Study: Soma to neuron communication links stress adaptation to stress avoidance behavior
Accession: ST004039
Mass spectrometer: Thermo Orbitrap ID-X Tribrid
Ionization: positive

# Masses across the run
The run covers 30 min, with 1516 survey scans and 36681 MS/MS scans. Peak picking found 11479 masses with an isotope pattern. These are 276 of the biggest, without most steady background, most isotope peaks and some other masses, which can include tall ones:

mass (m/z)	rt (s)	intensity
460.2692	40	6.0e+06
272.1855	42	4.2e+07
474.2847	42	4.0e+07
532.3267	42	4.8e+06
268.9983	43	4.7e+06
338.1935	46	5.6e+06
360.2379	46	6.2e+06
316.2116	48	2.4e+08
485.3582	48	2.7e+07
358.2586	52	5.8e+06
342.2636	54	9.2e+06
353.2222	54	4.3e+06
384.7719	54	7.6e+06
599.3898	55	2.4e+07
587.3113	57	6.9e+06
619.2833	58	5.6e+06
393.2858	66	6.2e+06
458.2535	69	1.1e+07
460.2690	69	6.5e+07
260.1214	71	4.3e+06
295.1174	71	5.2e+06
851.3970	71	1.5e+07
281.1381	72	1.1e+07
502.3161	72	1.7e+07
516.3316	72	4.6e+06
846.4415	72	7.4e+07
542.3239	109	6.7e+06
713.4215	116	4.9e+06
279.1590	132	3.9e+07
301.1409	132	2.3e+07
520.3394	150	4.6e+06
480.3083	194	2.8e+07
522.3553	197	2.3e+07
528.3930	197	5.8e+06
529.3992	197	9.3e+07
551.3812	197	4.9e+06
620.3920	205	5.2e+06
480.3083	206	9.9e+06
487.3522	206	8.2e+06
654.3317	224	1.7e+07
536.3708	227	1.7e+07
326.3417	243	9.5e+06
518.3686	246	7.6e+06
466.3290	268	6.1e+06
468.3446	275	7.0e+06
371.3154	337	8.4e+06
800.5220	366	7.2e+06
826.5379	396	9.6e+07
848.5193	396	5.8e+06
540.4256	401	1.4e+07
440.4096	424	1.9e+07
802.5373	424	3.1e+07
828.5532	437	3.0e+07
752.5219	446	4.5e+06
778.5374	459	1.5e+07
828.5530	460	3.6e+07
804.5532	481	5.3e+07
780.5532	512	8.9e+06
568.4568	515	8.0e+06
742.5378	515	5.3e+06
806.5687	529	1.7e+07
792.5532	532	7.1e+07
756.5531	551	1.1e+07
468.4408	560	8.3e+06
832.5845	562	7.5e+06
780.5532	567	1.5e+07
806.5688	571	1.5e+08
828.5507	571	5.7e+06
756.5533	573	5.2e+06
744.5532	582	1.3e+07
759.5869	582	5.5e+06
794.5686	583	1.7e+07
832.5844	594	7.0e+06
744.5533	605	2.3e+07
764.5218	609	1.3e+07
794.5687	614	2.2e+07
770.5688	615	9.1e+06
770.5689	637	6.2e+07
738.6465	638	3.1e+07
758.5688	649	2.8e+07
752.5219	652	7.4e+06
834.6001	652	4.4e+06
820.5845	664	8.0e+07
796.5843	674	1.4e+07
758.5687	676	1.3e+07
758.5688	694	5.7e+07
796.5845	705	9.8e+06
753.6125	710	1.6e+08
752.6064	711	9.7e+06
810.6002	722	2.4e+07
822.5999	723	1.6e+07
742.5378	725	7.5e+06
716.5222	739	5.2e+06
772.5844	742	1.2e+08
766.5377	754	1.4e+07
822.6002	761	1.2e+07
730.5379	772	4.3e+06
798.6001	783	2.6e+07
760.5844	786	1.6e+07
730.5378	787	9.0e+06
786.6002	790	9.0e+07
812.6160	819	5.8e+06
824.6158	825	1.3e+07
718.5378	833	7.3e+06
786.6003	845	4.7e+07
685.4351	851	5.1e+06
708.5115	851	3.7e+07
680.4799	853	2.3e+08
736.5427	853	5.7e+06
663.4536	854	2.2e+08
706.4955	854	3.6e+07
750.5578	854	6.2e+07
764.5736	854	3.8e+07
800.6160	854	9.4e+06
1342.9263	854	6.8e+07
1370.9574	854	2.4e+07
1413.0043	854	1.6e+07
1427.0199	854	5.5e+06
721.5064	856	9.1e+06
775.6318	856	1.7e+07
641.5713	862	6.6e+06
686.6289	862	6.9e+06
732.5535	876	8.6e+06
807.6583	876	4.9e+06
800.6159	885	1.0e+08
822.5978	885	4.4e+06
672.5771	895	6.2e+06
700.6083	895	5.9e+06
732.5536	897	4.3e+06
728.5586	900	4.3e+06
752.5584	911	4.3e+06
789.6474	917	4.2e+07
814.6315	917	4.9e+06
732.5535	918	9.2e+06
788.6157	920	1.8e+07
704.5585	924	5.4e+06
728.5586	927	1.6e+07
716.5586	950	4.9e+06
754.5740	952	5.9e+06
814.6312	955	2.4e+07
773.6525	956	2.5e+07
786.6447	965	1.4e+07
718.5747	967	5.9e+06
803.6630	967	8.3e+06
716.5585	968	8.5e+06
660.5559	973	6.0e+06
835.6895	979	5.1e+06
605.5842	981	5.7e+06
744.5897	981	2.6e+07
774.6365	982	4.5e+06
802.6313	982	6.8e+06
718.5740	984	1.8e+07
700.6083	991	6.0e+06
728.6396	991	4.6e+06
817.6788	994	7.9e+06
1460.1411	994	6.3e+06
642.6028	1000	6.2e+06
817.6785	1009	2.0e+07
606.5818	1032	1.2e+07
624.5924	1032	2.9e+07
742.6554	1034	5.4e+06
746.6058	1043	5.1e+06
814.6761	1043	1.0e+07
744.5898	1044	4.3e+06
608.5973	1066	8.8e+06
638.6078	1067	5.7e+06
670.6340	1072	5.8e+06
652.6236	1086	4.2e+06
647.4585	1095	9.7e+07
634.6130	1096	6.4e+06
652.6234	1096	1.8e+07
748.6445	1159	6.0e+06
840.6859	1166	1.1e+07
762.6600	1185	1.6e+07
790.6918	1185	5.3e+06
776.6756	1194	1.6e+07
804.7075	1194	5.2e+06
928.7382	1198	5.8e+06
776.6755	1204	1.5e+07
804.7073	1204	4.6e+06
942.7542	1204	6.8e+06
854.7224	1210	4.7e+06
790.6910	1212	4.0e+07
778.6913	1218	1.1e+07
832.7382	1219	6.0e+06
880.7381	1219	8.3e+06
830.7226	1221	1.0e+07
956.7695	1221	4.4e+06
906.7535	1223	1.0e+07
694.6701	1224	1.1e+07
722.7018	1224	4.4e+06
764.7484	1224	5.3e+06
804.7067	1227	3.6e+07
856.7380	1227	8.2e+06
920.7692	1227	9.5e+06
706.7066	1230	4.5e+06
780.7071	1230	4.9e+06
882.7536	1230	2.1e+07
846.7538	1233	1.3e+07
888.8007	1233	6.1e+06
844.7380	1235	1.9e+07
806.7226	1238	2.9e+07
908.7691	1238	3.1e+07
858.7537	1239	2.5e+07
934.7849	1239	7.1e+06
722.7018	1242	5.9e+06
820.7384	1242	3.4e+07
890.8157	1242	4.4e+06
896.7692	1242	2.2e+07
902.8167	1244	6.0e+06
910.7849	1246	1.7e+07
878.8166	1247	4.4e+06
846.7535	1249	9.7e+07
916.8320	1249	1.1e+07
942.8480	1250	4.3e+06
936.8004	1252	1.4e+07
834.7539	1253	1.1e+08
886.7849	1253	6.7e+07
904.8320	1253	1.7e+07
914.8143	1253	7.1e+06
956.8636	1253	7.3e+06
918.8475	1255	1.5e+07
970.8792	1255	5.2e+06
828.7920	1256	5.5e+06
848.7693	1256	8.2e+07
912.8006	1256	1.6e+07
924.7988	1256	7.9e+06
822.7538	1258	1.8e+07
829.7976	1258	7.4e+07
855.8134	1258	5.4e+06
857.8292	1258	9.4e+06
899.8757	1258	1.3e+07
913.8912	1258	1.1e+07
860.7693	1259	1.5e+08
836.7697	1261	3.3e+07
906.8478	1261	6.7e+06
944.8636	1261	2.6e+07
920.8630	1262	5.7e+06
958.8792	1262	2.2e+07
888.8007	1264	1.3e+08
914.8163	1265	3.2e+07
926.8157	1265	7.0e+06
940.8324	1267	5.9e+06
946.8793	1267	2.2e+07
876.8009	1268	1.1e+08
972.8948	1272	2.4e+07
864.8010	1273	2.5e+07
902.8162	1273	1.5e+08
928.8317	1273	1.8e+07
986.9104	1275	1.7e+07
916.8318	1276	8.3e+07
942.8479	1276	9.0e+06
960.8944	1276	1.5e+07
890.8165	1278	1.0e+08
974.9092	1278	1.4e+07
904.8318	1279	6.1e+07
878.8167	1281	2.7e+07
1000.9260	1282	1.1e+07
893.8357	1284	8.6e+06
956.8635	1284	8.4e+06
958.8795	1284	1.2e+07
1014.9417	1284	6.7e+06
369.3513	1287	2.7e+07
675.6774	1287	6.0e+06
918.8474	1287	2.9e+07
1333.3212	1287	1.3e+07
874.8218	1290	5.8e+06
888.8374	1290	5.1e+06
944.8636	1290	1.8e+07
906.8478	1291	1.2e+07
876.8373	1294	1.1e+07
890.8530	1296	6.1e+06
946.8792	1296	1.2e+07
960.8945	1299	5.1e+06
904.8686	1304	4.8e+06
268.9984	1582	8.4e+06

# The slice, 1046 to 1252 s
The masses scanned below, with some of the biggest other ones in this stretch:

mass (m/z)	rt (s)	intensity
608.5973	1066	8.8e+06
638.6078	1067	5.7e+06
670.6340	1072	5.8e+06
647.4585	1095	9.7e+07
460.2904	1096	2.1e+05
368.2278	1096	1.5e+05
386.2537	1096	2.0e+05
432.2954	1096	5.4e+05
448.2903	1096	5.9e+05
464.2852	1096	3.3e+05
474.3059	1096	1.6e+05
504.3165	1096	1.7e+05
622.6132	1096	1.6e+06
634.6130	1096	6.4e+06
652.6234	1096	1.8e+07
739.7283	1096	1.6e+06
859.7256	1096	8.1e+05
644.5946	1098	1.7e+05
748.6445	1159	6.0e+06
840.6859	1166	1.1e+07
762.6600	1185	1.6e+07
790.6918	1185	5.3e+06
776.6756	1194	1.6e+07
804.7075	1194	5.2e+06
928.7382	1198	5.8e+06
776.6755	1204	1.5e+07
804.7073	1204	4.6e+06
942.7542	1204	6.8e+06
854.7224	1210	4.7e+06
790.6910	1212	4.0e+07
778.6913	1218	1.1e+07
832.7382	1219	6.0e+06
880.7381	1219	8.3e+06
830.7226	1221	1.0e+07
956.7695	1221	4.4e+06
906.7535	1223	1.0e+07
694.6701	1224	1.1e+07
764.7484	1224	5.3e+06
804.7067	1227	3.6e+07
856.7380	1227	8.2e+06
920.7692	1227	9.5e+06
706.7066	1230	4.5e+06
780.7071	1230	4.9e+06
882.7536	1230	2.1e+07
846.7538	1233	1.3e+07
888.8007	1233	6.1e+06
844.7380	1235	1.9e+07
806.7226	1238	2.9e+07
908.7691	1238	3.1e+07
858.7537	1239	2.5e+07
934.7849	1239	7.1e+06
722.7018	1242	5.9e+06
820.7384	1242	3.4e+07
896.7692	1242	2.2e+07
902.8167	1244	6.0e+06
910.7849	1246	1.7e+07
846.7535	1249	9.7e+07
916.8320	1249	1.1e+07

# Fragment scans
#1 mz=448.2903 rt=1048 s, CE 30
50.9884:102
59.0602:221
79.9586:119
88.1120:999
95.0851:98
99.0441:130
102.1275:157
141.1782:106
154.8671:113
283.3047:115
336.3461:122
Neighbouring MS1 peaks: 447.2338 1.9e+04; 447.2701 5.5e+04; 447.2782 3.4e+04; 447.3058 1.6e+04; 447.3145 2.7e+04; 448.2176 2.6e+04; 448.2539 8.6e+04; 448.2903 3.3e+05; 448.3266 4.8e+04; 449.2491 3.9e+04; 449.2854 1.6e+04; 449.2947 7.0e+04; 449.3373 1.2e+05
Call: Candidate ion formulas, none certain: C22H42NO8+, score 0.57. Assuming C22H42NO8+: peaks explained: 99.0441 C5H7O2+, 95.0851 C7H11+.

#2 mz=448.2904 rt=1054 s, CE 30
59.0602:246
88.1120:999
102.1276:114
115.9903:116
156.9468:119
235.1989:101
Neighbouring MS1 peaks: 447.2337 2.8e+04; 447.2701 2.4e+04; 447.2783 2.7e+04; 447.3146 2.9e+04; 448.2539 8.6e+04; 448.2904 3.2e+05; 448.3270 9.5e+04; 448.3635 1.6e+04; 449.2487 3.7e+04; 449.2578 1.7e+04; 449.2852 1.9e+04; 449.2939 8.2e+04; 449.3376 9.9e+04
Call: Fragments with one fitting formula: 102.1276 C6H16N+, 88.1120 C5H14N+, 59.0602 C2H7N2+.

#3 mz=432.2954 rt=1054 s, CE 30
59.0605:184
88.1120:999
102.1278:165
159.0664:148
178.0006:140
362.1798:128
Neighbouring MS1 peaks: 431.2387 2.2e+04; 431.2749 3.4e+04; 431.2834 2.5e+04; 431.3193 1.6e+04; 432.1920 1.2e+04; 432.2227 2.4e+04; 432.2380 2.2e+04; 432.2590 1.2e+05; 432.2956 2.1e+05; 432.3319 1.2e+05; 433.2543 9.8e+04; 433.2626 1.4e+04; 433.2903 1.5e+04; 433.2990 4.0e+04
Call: Fragments with one fitting formula: 159.0664 C8H7N4+, 102.1278 C6H16N+, 88.1120 C5H14N+, 59.0605 C2H7N2+. The spectrum may be mixed.

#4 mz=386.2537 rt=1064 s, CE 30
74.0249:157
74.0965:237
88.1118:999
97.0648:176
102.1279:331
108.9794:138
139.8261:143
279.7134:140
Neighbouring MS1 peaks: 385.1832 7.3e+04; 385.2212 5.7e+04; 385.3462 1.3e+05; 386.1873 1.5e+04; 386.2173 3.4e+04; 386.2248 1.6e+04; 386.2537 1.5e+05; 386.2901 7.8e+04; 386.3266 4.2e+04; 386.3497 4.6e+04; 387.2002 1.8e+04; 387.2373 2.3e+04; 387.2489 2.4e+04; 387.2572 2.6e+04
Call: Ion formula probably C20H36NO6+. The spectrum may be mixed.
Peaks: 74.0965 = C4H12N+; 88.1118 = C5H14N+; 97.0648 = C6H9O+; 102.1279 = C6H16N+

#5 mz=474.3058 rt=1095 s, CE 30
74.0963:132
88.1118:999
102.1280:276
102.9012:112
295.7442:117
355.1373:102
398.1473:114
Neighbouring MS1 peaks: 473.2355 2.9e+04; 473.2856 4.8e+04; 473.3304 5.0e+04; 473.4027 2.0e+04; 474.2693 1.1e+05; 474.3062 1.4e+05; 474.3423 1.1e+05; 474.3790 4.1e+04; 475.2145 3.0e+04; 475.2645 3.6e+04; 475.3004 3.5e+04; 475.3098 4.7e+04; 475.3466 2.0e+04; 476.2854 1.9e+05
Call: Fragments with one fitting formula: 102.1280 C6H16N+, 88.1118 C5H14N+, 74.0963 C4H12N+. The spectrum may be mixed.

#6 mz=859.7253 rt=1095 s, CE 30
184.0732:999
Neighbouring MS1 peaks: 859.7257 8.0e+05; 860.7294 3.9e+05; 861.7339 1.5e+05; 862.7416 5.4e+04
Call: Tentatively the lipid SM 44:1;O3 (C49H99N2O7P, [M+H]+).
Peaks: 184.0732 = C5H15NO4P+

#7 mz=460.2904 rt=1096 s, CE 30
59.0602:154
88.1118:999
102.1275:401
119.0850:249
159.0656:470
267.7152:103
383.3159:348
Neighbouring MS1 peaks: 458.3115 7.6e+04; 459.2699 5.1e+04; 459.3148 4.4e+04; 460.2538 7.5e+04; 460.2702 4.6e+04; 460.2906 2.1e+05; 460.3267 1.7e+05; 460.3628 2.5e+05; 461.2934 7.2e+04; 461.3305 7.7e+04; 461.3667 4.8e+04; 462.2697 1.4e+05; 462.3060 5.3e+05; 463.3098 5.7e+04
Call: Fragments with one fitting formula: 119.0850 C9H11+, 102.1275 C6H16N+, 88.1118 C5H14N+, 59.0602 C2H7N2+. The spectrum may be mixed.

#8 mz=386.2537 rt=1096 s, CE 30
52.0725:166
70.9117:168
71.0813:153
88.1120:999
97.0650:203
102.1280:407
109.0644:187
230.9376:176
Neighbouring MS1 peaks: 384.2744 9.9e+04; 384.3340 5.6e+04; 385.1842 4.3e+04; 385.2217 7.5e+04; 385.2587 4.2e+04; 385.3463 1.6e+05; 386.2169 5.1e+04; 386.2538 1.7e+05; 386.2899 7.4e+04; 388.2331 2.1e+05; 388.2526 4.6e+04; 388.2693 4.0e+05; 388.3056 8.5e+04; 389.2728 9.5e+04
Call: Ion formula probably C20H36NO6+. This scan alone may not settle the call.
Peaks: 88.1120 = C5H14N+; 97.0650 = C6H9O+; 102.1280 = C6H16N+; 109.0644 = C7H9O+

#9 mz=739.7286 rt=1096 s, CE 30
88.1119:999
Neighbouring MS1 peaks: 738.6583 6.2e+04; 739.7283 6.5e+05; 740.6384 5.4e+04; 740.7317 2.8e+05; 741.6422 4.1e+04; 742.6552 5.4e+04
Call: Fragments with one fitting formula: 88.1119 C5H14N+. Candidate ion formulas, none certain: C46H95N2O4+, score 0.30.

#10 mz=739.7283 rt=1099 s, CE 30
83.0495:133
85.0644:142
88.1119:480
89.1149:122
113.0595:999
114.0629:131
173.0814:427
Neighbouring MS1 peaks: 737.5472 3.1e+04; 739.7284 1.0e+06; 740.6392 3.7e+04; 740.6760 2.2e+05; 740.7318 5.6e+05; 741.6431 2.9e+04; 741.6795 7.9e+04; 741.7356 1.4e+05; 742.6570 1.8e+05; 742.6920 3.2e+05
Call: Fragments with one fitting formula: 173.0814 C9H9N4+, 113.0595 C6H9O2+, 88.1119 C5H14N+, 85.0644 C5H9O+.

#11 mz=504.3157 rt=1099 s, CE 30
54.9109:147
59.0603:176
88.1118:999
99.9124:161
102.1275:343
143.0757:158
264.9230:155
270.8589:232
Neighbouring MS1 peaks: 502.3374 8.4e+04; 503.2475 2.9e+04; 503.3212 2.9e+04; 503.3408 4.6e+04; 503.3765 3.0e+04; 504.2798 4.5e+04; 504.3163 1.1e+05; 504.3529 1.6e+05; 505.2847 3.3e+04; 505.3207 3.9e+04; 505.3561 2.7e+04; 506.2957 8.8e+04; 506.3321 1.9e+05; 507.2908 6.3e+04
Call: Fragments with one fitting formula: 102.1275 C6H16N+, 88.1118 C5H14N+, 59.0603 C2H7N2+. The spectrum may be mixed.

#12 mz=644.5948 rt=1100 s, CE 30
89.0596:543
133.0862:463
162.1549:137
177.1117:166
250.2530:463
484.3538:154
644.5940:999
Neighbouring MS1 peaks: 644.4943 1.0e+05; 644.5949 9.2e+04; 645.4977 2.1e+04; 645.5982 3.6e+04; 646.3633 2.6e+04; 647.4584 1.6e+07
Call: Tentatively the lipid Cer 40:1;O2 (C40H79NO3, [M+Na]+). This scan alone may not settle the call. The spectrum may be mixed.
Peaks: 250.2530 = C17H32N+; 644.5940 = C40H79NNaO3+ (precursor)

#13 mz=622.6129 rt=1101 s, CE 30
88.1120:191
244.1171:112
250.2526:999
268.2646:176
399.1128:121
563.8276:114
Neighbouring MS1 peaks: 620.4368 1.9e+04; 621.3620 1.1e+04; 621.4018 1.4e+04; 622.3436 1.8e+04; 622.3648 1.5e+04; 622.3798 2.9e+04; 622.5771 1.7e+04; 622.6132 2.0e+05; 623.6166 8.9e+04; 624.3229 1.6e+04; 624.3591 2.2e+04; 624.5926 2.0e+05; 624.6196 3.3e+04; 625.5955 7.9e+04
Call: Comes out with scan 12, and together they fit one molecule, C40H79NO3, as [M+Na]+ there and [M+H]+ here. Tentatively the lipid Cer 40:1;O2 (C40H79NO3, [M+H]+). This scan alone may not settle the call.
Peaks: 88.1120 = C5H14N+; 250.2526 = C17H32N+

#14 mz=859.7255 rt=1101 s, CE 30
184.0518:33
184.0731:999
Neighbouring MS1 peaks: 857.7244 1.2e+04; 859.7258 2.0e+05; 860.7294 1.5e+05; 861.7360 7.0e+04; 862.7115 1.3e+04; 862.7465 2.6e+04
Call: Ion formula probably C49H100N2O7P+.
Peaks: 184.0731 = C5H15NO4P+

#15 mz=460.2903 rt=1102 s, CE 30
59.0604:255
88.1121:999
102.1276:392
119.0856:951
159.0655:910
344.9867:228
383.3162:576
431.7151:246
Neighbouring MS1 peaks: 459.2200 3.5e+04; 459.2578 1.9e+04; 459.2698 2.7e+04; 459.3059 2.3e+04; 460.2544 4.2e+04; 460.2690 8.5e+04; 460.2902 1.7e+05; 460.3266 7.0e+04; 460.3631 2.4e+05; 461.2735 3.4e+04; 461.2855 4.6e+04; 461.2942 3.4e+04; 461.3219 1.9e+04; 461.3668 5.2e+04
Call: Fragments with one fitting formula: 119.0856 C9H11+, 102.1276 C6H16N+, 88.1121 C5H14N+, 59.0604 C2H7N2+. The spectrum may be mixed.

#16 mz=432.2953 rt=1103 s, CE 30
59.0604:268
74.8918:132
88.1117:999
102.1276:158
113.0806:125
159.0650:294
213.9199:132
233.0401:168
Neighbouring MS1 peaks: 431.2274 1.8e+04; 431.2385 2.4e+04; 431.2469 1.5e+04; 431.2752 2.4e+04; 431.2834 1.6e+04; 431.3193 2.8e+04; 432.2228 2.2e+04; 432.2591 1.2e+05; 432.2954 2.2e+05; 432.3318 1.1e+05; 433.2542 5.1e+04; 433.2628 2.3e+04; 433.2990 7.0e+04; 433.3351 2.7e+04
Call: Ion formula probably C22H42NO7+. This scan alone may not settle the call. The spectrum may be mixed.
Peaks: 88.1117 = C5H14N+; 102.1276 = C6H16N+; 159.0650 = C7H11O4+

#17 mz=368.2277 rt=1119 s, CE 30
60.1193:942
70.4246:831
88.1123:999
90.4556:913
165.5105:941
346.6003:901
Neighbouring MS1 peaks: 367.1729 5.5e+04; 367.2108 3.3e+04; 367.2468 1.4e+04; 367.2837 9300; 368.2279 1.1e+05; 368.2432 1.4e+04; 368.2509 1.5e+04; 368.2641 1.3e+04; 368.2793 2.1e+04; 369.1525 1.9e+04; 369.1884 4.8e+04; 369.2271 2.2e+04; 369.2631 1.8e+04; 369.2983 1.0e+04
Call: Composition C16H34NO8+; not identified further. This ion alone may not settle the call. Much of the strong signal is not assigned to this ion.

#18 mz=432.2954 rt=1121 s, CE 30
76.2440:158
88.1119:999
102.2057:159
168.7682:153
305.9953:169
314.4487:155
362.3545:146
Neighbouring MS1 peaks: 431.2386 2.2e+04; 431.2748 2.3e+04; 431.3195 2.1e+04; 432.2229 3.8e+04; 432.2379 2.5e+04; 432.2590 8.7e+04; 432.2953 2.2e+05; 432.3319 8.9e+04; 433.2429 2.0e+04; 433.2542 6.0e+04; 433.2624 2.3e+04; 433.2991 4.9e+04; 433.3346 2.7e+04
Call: Ion formula probably C22H42NO7+. The spectrum may be mixed.
Peaks: 88.1119 = C5H14N+

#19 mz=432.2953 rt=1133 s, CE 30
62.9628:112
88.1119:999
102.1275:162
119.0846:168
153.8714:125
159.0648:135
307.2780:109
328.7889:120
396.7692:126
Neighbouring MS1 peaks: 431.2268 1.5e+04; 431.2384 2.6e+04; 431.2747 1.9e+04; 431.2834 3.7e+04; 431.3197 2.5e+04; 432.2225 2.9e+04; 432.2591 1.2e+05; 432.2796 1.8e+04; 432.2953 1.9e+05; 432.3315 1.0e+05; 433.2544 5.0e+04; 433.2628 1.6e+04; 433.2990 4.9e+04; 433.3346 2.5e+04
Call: Ion formula probably C22H42NO7+. The spectrum may be mixed.
Chance of each structure for C22H38O7 [M+NH4]+: 0.14 Ascorbyl palmitate, CCCCCCCCCCCCCCCC(=O)OCC(O)C1OC(=O)C(O)=C1O; 0.86 none of these
Peaks: 88.1119 = C5H14N+; 102.1275 = C6H16N+; 119.0846 = C9H11+; 159.0648 = C7H11O4+

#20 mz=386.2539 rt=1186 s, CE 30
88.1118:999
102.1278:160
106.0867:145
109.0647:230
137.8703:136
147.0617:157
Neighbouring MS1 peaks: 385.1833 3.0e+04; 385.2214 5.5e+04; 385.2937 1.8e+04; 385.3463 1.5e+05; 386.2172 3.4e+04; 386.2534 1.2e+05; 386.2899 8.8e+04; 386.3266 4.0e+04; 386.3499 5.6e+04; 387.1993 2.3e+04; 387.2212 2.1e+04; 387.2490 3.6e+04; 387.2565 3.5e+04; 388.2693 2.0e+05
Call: Ion formula probably C20H36NO6+. This scan alone may not settle the call. The spectrum may be mixed.
Peaks: 88.1118 = C5H14N+; 102.1278 = C6H16N+; 106.0867 = C4H12NO2+; 109.0647 = C7H9O+

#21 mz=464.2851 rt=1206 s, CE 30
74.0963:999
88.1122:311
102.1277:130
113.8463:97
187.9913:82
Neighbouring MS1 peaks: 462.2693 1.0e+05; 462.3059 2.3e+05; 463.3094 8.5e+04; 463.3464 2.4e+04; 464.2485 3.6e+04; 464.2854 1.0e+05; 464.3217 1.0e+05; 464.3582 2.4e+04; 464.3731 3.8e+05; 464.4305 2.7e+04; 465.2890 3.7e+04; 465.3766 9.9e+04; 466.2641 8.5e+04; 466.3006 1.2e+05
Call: Fragments with one fitting formula: 102.1277 C6H16N+, 88.1122 C5H14N+, 74.0963 C4H12N+. Candidate ion formulas, none certain: C22H42NO9+, score 0.76. The spectrum may be mixed.

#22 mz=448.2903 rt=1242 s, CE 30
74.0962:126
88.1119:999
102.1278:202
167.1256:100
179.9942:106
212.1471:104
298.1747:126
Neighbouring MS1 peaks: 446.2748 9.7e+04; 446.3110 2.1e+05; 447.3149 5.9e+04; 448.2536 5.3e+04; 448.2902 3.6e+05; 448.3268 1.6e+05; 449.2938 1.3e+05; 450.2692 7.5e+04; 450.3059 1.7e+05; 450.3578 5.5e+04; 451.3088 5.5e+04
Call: Fragments with one fitting formula: 102.1278 C6H16N+, 88.1119 C5H14N+, 74.0962 C4H12N+.

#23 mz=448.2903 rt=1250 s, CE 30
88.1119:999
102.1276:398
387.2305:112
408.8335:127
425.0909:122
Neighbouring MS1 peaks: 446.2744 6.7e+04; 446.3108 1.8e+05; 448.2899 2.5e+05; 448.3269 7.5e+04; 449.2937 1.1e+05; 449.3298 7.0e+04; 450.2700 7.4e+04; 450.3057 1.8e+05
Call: Fragments with one fitting formula: 102.1276 C6H16N+, 88.1119 C5H14N+. Candidate ion formulas, none certain: C22H42NO8+, score 0.55.

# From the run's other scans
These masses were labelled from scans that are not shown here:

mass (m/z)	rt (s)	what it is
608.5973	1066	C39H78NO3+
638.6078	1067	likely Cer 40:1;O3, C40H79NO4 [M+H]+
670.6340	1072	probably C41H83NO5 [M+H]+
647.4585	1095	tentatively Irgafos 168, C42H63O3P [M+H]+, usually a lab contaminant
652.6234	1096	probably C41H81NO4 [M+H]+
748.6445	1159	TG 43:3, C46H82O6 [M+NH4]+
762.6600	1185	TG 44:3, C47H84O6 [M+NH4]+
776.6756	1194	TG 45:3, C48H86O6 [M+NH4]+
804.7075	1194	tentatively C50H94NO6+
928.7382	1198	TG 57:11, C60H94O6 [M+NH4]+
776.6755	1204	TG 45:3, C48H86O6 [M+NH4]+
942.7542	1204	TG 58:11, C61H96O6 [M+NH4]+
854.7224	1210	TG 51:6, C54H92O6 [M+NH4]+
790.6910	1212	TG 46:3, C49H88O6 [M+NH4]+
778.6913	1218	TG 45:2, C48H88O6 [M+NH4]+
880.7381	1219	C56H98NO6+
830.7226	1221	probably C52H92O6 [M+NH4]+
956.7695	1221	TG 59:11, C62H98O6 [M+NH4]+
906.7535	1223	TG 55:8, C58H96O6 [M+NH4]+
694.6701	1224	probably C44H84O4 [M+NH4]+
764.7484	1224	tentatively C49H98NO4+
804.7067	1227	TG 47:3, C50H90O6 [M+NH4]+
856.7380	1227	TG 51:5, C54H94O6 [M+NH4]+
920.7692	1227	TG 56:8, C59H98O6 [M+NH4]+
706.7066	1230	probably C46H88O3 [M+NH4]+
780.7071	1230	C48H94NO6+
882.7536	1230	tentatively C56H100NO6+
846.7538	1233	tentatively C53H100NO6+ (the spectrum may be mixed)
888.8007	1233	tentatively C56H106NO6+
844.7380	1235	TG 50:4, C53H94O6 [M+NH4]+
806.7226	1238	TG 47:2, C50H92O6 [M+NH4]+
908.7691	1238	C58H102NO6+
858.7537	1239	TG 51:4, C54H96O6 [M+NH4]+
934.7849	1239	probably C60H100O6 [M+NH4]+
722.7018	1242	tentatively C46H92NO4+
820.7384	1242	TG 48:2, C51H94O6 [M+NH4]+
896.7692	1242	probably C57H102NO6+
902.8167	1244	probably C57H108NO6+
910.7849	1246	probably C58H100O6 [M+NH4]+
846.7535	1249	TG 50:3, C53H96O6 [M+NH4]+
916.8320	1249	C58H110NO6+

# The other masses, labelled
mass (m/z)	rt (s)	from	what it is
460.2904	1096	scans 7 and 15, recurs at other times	unknown (perhaps background, or a peak's tail)
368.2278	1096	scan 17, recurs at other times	probably C16H34NO8+ (the spectrum may be mixed) (perhaps background, or a peak's tail)
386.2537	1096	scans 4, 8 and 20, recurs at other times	tentatively C20H36NO6+ (the spectrum may be mixed) (perhaps background, or a peak's tail)
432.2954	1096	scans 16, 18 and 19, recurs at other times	tentatively C22H42NO7+ (the spectrum may be mixed) (perhaps background, or a peak's tail)
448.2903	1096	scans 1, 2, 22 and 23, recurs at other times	unknown (perhaps background, or a peak's tail)
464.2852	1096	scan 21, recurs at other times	unknown (perhaps background, or a peak's tail)
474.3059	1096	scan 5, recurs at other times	unknown (perhaps background, or a peak's tail)
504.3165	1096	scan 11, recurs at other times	unknown (perhaps background, or a peak's tail)
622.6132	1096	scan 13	tentatively Cer 40:1;O2, C40H79NO3 [M+H]+
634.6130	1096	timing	probably [M+H-H2O]+ of the molecule that gives 652.6234 (C41H81NO4)
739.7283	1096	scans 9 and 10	unknown
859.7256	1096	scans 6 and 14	tentatively SM 44:1;O3, C49H99N2O7P [M+H]+
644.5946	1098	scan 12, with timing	probably [M+Na]+ of the molecule that gives 622.6132 (tentatively Cer 40:1;O2)
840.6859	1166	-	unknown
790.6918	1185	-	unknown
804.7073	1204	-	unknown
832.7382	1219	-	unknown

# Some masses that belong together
- At 1096 s, 2 masses probably come from one molecule, tentatively Cer 40:1;O2 (C40H79NO3): 622.6132 [M+H]+ and 644.5946 [M+Na]+.
- At 1096 s, 2 masses probably come from one molecule, C41H81NO4: 652.6234 [M+H]+ and 634.6130 [M+H-H2O]+.